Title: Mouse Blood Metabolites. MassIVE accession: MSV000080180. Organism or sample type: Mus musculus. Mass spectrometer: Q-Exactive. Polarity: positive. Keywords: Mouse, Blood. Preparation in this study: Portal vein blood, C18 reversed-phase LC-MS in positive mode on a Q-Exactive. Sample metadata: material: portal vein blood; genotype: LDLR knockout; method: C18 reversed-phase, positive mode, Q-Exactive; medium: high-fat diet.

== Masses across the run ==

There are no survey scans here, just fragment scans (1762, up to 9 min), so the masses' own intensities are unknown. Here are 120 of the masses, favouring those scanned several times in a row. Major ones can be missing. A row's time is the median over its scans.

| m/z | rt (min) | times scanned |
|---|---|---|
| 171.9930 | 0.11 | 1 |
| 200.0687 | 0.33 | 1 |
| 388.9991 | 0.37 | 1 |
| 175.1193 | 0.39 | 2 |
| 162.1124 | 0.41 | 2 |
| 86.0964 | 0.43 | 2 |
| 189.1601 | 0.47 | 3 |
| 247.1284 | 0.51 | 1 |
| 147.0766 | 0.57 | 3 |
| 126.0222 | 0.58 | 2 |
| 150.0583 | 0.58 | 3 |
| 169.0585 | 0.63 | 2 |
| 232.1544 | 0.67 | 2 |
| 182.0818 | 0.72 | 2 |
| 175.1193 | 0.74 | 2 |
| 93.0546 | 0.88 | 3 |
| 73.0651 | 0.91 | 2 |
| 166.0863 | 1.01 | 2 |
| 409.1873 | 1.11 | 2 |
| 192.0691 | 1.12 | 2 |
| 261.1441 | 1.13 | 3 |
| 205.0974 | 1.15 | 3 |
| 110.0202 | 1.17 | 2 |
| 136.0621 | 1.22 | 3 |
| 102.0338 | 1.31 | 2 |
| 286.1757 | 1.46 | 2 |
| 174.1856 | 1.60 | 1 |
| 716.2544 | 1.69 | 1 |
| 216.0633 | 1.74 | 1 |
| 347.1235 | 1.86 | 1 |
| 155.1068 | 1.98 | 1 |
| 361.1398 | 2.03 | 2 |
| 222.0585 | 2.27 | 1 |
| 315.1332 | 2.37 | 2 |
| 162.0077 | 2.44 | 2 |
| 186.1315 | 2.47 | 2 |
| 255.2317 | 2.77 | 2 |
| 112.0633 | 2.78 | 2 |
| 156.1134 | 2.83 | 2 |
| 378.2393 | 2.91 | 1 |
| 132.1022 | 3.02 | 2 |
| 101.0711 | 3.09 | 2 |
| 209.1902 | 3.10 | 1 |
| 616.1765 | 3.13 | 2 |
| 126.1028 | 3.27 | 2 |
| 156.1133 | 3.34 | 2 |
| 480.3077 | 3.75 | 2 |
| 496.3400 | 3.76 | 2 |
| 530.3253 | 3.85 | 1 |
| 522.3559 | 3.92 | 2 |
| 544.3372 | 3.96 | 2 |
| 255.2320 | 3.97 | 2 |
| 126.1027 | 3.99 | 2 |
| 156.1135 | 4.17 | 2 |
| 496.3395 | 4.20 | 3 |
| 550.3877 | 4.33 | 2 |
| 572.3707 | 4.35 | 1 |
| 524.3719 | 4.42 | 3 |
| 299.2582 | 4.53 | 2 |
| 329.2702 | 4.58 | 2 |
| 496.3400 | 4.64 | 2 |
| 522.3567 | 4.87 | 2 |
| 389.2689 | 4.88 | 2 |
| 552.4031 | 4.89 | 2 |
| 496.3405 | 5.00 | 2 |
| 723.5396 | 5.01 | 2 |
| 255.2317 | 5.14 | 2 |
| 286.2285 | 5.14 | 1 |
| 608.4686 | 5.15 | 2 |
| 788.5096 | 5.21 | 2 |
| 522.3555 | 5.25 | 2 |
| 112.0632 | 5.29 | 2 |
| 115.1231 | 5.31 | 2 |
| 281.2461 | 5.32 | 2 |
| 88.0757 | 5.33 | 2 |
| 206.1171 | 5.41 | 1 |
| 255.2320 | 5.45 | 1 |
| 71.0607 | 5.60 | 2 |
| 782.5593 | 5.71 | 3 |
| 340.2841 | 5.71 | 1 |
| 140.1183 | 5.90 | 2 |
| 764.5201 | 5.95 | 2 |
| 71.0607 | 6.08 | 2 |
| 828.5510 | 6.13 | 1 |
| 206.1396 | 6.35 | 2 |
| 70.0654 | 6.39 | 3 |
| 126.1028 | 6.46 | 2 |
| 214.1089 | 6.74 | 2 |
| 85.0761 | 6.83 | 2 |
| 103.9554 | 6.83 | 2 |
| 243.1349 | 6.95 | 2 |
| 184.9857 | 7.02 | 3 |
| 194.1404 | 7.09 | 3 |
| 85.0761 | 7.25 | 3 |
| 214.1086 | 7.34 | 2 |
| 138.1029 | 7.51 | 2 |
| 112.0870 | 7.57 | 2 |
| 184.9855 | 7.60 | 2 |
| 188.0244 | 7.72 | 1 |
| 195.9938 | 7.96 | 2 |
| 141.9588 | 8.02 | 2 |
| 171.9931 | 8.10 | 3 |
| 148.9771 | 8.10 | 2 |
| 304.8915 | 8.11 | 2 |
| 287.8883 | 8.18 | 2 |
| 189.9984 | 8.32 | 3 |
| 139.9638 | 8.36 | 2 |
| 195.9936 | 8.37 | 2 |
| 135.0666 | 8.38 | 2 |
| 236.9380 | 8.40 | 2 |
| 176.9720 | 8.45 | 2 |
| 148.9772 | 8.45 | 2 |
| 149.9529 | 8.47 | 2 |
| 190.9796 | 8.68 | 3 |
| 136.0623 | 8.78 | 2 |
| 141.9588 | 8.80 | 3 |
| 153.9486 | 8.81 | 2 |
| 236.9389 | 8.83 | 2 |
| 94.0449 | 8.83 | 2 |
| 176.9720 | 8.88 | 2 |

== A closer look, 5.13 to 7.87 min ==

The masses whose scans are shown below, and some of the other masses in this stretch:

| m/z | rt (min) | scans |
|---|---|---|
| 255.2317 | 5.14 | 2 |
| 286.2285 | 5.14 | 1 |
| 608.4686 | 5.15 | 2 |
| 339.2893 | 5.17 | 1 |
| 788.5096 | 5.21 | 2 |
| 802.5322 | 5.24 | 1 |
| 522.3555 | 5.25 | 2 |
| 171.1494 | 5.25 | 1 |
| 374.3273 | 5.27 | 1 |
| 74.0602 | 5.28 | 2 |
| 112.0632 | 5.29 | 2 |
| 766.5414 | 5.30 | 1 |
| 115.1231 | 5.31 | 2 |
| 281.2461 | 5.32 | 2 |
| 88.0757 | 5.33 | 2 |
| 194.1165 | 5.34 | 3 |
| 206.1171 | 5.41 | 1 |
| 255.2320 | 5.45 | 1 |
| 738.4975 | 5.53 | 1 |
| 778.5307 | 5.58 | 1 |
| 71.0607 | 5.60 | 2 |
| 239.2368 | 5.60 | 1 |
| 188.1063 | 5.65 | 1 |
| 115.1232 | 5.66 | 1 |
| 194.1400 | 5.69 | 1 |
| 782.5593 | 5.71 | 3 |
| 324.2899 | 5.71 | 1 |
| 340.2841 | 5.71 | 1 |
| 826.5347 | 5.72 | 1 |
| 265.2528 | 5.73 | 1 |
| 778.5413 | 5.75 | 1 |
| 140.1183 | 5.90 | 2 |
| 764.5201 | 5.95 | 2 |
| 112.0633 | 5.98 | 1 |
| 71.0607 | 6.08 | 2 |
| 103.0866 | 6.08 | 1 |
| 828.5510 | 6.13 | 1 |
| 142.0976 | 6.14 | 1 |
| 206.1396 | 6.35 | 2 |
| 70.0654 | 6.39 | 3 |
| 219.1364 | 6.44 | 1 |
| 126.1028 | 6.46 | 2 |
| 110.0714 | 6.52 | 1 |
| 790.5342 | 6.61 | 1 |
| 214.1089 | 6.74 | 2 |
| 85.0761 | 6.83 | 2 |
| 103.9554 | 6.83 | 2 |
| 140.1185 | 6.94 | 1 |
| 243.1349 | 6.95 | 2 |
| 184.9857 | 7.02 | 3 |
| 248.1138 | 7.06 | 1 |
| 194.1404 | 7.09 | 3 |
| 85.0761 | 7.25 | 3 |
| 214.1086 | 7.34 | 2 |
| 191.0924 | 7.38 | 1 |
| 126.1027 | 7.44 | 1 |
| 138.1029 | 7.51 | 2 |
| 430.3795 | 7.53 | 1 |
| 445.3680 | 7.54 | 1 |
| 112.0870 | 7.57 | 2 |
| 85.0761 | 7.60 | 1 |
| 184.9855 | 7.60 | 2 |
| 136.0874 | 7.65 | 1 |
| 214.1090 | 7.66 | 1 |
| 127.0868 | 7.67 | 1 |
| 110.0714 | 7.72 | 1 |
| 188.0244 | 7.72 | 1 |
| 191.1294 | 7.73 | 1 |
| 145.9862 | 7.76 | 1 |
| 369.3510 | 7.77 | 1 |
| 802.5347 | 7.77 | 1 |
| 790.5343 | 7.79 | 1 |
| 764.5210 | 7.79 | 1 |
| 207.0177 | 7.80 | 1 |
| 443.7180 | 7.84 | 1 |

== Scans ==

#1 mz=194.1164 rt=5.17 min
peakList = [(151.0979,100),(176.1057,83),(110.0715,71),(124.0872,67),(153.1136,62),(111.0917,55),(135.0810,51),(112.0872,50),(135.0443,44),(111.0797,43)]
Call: Neutral losses: H2O to 176.1057. Small ions: 135.0810 C9H11O+. No formula scored well. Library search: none.

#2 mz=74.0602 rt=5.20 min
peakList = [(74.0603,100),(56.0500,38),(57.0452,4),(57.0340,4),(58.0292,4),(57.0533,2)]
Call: Ion C3H8NO+, likely [M+H]+ of C3H7NO; structure open. Estimated probability 0.96.
Fragment ions: 56.0500 = C3H6N+ loss of H2O; 57.0340 = C3H5O+ loss of NH3; 58.0292 = C2H4NO+ loss of CH4; 74.0603 = C3H8NO+ (precursor)
Ranked candidates for C3H7NO [M+H]+: Aminoacetone, CC(=O)CN 42%; Acetone oxime, CC(C)=NO 6%; N-Methylacetamide, CNC(C)=O 3%; 3-Aminopropanal, NCCC=O 3%; other 46%

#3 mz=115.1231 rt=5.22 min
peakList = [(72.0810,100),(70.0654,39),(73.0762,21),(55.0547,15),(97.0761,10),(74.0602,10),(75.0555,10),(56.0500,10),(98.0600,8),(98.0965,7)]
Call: Ion C6H15N2+, likely [M+H]+ of C6H14N2; structure open. Estimated probability 0.89.
Fragment ions: 55.0547 = C4H7+ loss of C2H8N2; 56.0500 = C3H6N+ loss of C3H9N; 70.0654 = C4H8N+ loss of C2H7N; 72.0810 = C4H10N+ loss of C2H5N; 73.0762 = C3H9N2+ loss of C3H6; 98.0965 = C6H12N+ loss of NH3

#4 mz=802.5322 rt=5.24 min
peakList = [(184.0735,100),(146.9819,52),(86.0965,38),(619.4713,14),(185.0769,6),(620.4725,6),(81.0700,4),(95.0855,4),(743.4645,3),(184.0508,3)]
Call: Composition C44H78NNaO8P+; not identified further. Estimated probability 0.97. Likely class: Glycerophospholipids.
Fragment ions: 81.0700 = C6H9+; 86.0965 = C5H12N+; 95.0855 = C7H11+; 146.9819 = C2H5NaO4P+

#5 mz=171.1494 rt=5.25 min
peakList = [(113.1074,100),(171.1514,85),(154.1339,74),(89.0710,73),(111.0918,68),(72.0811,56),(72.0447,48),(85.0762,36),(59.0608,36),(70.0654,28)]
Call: Small ions: 113.1074 C6H13N2+, 111.0918 C6H11N2+, 89.0710 C3H9N2O+, 85.0762 C4H9N2+, 72.0811 C4H10N+, 72.0447 C3H6NO+, 70.0654 C4H8N+, 59.0608 C2H7N2+. Possible markers: 70.0654 (proline immonium). No formula scored well. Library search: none.

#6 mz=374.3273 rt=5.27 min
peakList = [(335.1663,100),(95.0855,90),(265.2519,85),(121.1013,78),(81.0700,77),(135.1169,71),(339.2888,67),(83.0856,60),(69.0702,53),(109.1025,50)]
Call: Composition C21H44NO4+; not identified further. Estimated probability 1.00.
Fragment ions: 69.0702 = C5H9+; 81.0700 = C6H9+; 83.0856 = C6H11+; 95.0855 = C7H11+; 121.1013 = C9H13+; 135.1169 = C10H15+; 265.2519 = C18H33O+; 339.2888 = C21H39O3+ loss of H2O + NH3

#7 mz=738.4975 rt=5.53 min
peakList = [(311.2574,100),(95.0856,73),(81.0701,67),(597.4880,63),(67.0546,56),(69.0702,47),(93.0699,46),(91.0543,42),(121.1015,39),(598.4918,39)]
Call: Small ions: 121.1015 C9H13+, 95.0856 C7H11+, 93.0699 C7H9+, 91.0543 C7H7+, 81.0701 C6H9+, 69.0702 C5H9+, 67.0546 C5H7+. Possible markers: 91.0543 (benzyl or tropylium). No formula scored well. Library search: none.

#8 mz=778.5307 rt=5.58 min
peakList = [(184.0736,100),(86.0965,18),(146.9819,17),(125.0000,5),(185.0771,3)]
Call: Ion formula probably C42H78NNaO8P+. This ion alone may not settle the call. Estimated probability 0.64.
Fragment ions: 86.0965 = C5H12N+; 146.9819 = C2H5NaO4P+

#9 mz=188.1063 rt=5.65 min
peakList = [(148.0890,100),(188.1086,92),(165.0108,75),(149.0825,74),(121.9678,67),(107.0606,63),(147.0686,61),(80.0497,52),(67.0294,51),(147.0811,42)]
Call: Small ions: 80.0497 C5H6N+. No formula scored well. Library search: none.

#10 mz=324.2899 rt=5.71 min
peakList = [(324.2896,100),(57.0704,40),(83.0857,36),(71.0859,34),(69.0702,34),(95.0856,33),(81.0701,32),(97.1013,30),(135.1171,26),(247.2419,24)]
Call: Composition C20H38NO2+; not identified further. Estimated probability 0.98.
Fragment ions: 57.0704 = C4H9+; 69.0702 = C5H9+; 71.0859 = C5H11+; 81.0701 = C6H9+; 83.0857 = C6H11+; 95.0856 = C7H11+; 97.1013 = C7H13+; 135.1171 = C10H15+; 247.2419 = C18H31+ loss of C2H7NO2; 324.2896 = C20H38NO2+ (precursor)

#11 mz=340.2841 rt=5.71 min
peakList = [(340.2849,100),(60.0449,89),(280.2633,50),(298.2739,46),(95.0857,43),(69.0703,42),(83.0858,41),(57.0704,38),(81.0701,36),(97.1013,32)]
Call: Composition C20H38NO3+; not identified further. Estimated probability 1.00.
Fragment ions: 57.0704 = C4H9+; 60.0449 = C2H6NO+; 69.0703 = C5H9+; 81.0701 = C6H9+; 83.0858 = C6H11+; 95.0857 = C7H11+; 97.1013 = C7H13+; 280.2633 = C18H34NO+ loss of C2H4O2; 298.2739 = C18H36NO2+ loss of C2H2O; 340.2849 = C20H38NO3+ (precursor)

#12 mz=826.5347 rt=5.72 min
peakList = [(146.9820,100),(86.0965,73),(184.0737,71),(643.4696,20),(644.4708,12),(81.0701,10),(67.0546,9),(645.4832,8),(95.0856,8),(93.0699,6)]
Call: Ion C46H78NNaO8P+, likely [M+Na]+ of C46H78NO8P; structure open. Estimated probability 0.82. Likely class: Glycerophospholipids.
Fragment ions: 67.0546 = C5H7+; 81.0701 = C6H9+; 86.0965 = C5H12N+; 93.0699 = C7H9+; 95.0856 = C7H11+; 146.9820 = C2H5NaO4P+

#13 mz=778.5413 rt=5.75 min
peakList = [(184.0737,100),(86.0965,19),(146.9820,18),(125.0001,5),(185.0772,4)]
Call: Ion C44H77NO8P+, likely [M+H]+ of C44H76NO8P; structure open. Estimated probability 0.95. Likely class: Glycerophospholipids.
Fragment ions: 86.0965 = C5H12N+; 125.0001 = C2H6O4P+; 184.0737 = C5H15NO4P+

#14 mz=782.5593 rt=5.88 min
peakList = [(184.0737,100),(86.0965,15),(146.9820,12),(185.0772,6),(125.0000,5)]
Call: Tentatively the lipid PC 36:5 (C44H78NO8P, [M+H]+). The selected precursor is its M+2 isotope peak. Estimated probability 0.61.

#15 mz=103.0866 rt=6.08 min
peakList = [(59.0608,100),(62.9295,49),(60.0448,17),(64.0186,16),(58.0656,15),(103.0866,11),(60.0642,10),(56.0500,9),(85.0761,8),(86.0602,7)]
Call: Ion C4H11N2O+, likely [M+H]+ of C4H10N2O; structure open. Estimated probability 0.81.
Fragment ions: 56.0500 = C3H6N+ loss of CH5NO; 58.0656 = C3H8N+ loss of CH3NO; 59.0608 = C2H7N2+ loss of C2H4O; 60.0448 = C2H6NO+ loss of C2H5N; 85.0761 = C4H9N2+ loss of H2O; 86.0602 = C4H8NO+ loss of NH3; 103.0866 = C4H11N2O+ (precursor)

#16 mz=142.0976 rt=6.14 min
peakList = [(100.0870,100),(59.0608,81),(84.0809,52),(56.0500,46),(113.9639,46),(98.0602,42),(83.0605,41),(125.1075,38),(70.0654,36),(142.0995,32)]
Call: Composition C6H12N3O+; not identified further. Estimated probability 0.98.
Fragment ions: 56.0500 = C3H6N+ loss of C3H6N2O; 59.0608 = C2H7N2+ loss of C4H5NO; 70.0654 = C4H8N+ loss of C2H4N2O; 83.0605 = C4H7N2+ loss of C2H5NO; 84.0809 = C5H10N+ loss of CH2N2O; 98.0602 = C5H8NO+ loss of CH4N2; 100.0870 = C4H10N3+ loss of C2H2O

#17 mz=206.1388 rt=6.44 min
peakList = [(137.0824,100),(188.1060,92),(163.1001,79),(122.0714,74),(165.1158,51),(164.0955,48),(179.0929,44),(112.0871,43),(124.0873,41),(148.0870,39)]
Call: No formula scored well. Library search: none.

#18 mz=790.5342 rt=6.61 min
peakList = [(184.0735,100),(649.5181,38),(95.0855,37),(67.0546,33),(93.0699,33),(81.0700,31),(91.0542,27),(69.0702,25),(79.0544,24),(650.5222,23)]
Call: Composition C45H77NO8P+; not identified further. Estimated probability 1.00. Likely class: Glycerophospholipids.
Fragment ions: 67.0546 = C5H7+; 69.0702 = C5H9+; 79.0544 = C6H7+; 81.0700 = C6H9+; 91.0542 = C7H7+; 93.0699 = C7H9+; 95.0855 = C7H11+; 184.0735 = C5H15NO4P+

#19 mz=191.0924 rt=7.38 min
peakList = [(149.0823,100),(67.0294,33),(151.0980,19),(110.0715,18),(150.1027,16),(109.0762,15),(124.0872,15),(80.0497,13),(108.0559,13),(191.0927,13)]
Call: Ion C9H11N4O+, likely [M+H]+ of C9H10N4O; structure open. Estimated probability 0.90.
Fragment ions: 67.0294 = C3H3N2+; 80.0497 = C5H6N+; 108.0559 = C5H6N3+ loss of C4H5NO; 109.0762 = C6H9N2+ loss of C3H2N2O; 110.0715 = C5H8N3+ loss of C4H3NO; 124.0872 = C6H10N3+ loss of C3HNO; 149.0823 = C7H9N4+ loss of C2H2O; 191.0927 = C9H11N4O+ (precursor)

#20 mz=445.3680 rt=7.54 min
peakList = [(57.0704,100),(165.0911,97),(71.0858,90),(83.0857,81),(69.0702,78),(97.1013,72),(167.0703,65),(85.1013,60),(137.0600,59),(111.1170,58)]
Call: Composition C29H49O3+; not identified further. Estimated probability 0.98.
Fragment ions: 57.0704 = C4H9+; 69.0702 = C5H9+; 71.0858 = C5H11+; 83.0857 = C6H11+; 85.1013 = C6H13+; 97.1013 = C7H13+; 111.1170 = C8H15+; 137.0600 = C8H9O2+; 165.0911 = C10H13O2+; 167.0703 = C9H11O3+
Ranked candidates for C29H48O3 [M+H]+: CC(=CC(=O)c1c(C)c(O)c(C)c(C)c1O)CCCC(C)CCCC(C)CCCC(C)C 6%; CC(=CCC1=C(C)C(=O)C2(C)OC2(C)C1=O)CCCC(C)CCCC(C)CCCC(C)C 3%; Cc1c(C)c2c(c(C=O)c1O)CCC(C)(CCCC(C)CCCC(C)CCCC(C)C)O2 3%; Cc1cc2c(c(C)c1O)C(=O)CC(C)(CCCC(C)CCCC(C)CCCCC(C)C)O2 (in silico) 3%; other 85%

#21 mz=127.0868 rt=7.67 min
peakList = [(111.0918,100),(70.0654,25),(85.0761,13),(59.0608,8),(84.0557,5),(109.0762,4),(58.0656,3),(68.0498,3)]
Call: Ion C6H11N2O+, likely [M+H]+ of C6H10N2O; structure open.

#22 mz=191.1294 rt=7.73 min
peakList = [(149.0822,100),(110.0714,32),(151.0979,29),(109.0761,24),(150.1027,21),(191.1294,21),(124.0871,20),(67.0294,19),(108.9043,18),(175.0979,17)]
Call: Ion formula probably C10H15N4+. The call may need more than this one scan. Estimated probability 0.83.
Fragment ions: 67.0294 = C3H3N2+; 109.0761 = C6H9N2+ loss of C4H6N2; 110.0714 = C5H8N3+ loss of C5H7N; 124.0871 = C6H10N3+ loss of C4H5N; 149.0822 = C7H9N4+ loss of C3H6; 150.1027 = C8H12N3+ loss of C2H3N; 151.0979 = C7H11N4+ loss of C3H4; 175.0979 = C9H11N4+ loss of CH4; 191.1294 = C10H15N4+ (precursor)

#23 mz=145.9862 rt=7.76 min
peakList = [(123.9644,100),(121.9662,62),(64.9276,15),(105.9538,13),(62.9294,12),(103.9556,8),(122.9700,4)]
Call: Reads as inorganic or metal-containing ion. Estimated probability 0.80.

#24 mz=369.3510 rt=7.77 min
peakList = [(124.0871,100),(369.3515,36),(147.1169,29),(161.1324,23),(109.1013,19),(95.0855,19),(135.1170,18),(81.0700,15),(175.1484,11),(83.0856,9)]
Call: Composition C27H45+; not identified further. Estimated probability 0.94. Likely class: Steroids and steroid derivatives.
Fragment ions: 81.0700 = C6H9+; 83.0856 = C6H11+; 95.0855 = C7H11+; 109.1013 = C8H13+; 135.1170 = C10H15+; 147.1169 = C11H15+; 161.1324 = C12H17+; 175.1484 = C13H19+; 369.3515 = C27H45+ (precursor)

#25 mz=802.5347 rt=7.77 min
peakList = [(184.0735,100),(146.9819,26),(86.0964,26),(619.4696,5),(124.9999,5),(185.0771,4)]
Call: Ion formula probably C44H78NNaO8P+. Estimated probability 0.87. Likely class: Glycerophospholipids.
Fragment ions: 86.0964 = C5H12N+; 146.9819 = C2H5NaO4P+

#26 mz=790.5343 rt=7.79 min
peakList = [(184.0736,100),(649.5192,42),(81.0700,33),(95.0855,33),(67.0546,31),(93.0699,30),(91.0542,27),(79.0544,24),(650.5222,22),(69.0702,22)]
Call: Composition C45H77NO8P+; not identified further. Estimated probability 1.00. Likely class: Glycerophospholipids.
Fragment ions: 67.0546 = C5H7+; 69.0702 = C5H9+; 79.0544 = C6H7+; 81.0700 = C6H9+; 91.0542 = C7H7+; 93.0699 = C7H9+; 95.0855 = C7H11+; 184.0736 = C5H15NO4P+; 649.5192 = C43H69O4+

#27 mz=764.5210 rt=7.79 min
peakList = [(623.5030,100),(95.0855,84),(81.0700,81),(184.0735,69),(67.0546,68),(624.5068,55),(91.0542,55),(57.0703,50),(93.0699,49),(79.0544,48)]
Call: Composition C43H75NO8P+; not identified further. Estimated probability 1.00. Likely class: Glycerophospholipids.
Fragment ions: 57.0703 = C4H9+; 67.0546 = C5H7+; 79.0544 = C6H7+; 81.0700 = C6H9+; 91.0542 = C7H7+; 93.0699 = C7H9+; 95.0855 = C7H11+; 184.0735 = C5H15NO4P+; 623.5030 = C41H67O4+

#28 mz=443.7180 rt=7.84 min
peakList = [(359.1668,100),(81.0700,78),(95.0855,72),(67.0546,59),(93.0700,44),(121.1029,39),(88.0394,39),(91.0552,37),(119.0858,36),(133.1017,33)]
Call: Small ions: 133.1017 C10H13+, 119.0858 C9H11+, 95.0855 C7H11+, 93.0700 C7H9+, 91.0552 C7H7+, 88.0394 C3H6NO2+, 81.0700 C6H9+, 67.0546 C5H7+. Possible markers: 91.0552 (benzyl or tropylium). No formula scored well. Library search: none.

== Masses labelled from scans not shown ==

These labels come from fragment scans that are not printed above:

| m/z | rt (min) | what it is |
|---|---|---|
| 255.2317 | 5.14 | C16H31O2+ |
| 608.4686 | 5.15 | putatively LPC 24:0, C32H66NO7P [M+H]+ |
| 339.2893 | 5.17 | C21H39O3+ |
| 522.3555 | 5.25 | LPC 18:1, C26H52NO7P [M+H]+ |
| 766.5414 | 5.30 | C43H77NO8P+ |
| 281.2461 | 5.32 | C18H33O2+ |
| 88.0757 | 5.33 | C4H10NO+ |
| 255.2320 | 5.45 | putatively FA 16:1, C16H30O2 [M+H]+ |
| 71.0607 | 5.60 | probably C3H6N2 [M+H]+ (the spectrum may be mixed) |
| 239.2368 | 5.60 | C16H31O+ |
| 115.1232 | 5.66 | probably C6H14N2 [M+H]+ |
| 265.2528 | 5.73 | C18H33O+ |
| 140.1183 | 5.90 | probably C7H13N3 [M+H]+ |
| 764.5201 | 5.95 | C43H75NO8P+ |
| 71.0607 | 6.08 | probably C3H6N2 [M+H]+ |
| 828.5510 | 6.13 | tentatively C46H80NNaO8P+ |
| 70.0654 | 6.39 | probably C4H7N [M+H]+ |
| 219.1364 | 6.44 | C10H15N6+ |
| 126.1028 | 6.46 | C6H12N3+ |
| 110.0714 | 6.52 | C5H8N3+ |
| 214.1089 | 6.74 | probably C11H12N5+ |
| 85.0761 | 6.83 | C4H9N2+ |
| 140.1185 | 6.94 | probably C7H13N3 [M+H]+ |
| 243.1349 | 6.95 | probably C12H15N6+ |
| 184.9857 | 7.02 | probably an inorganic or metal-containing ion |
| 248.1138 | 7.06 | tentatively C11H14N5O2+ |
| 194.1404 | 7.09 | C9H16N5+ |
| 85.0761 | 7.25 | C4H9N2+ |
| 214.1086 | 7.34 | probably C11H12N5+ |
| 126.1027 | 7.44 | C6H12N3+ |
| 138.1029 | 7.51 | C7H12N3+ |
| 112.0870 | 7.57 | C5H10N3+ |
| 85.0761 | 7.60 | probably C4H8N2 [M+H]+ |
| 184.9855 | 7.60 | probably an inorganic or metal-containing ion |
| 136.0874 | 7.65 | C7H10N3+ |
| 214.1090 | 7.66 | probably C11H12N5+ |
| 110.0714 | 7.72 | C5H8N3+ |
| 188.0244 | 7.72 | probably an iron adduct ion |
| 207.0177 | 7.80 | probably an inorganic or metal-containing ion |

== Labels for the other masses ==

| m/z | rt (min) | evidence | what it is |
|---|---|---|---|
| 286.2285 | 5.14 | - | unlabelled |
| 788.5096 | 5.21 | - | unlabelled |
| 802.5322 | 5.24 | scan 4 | C44H78NNaO8P+ |
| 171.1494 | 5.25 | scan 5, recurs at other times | unlabelled (perhaps background, or a peak's tail) |
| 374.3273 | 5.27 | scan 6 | C21H44NO4+ |
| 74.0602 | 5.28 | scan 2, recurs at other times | probably C3H7NO [M+H]+ (perhaps background, or a peak's tail) |
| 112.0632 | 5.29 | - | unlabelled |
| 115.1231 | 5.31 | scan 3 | probably C6H14N2 [M+H]+ |
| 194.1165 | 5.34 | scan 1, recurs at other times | unlabelled (perhaps background, or a peak's tail) |
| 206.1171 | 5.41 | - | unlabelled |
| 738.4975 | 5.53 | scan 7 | unlabelled |
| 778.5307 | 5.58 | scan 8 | tentatively C42H78NNaO8P+ |
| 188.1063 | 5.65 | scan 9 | unlabelled |
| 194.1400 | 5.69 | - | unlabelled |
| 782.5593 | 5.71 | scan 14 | perhaps an isotope peak of C44H79NO8P+ |
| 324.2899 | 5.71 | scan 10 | C20H38NO2+ |
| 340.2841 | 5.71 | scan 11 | C20H38NO3+ |
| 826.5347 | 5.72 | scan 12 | probably C46H78NO8P [M+Na]+ |
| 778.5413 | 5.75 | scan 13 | probably C44H76NO8P [M+H]+ |
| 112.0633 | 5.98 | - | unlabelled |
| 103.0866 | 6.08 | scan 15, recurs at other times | probably C4H10N2O [M+H]+ (perhaps background, or a peak's tail) |
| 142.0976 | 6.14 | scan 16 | C6H12N3O+ |
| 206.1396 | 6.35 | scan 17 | unlabelled |
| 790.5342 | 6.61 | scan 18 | C45H77NO8P+ |
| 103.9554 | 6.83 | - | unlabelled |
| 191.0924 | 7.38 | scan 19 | probably C9H10N4O [M+H]+ |
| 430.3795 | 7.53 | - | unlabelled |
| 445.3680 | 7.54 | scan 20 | C29H49O3+ |
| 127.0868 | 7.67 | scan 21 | probably C6H10N2O [M+H]+ |
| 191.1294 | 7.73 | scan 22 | tentatively C10H15N4+ |
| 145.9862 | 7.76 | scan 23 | probably an inorganic or metal-containing ion |
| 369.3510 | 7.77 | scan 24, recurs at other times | C27H45+ (perhaps background, or a peak's tail) |
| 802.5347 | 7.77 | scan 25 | tentatively C44H78NNaO8P+ |
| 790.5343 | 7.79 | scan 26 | C45H77NO8P+ |
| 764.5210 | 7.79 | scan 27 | C43H75NO8P+ |
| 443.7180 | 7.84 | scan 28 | unlabelled |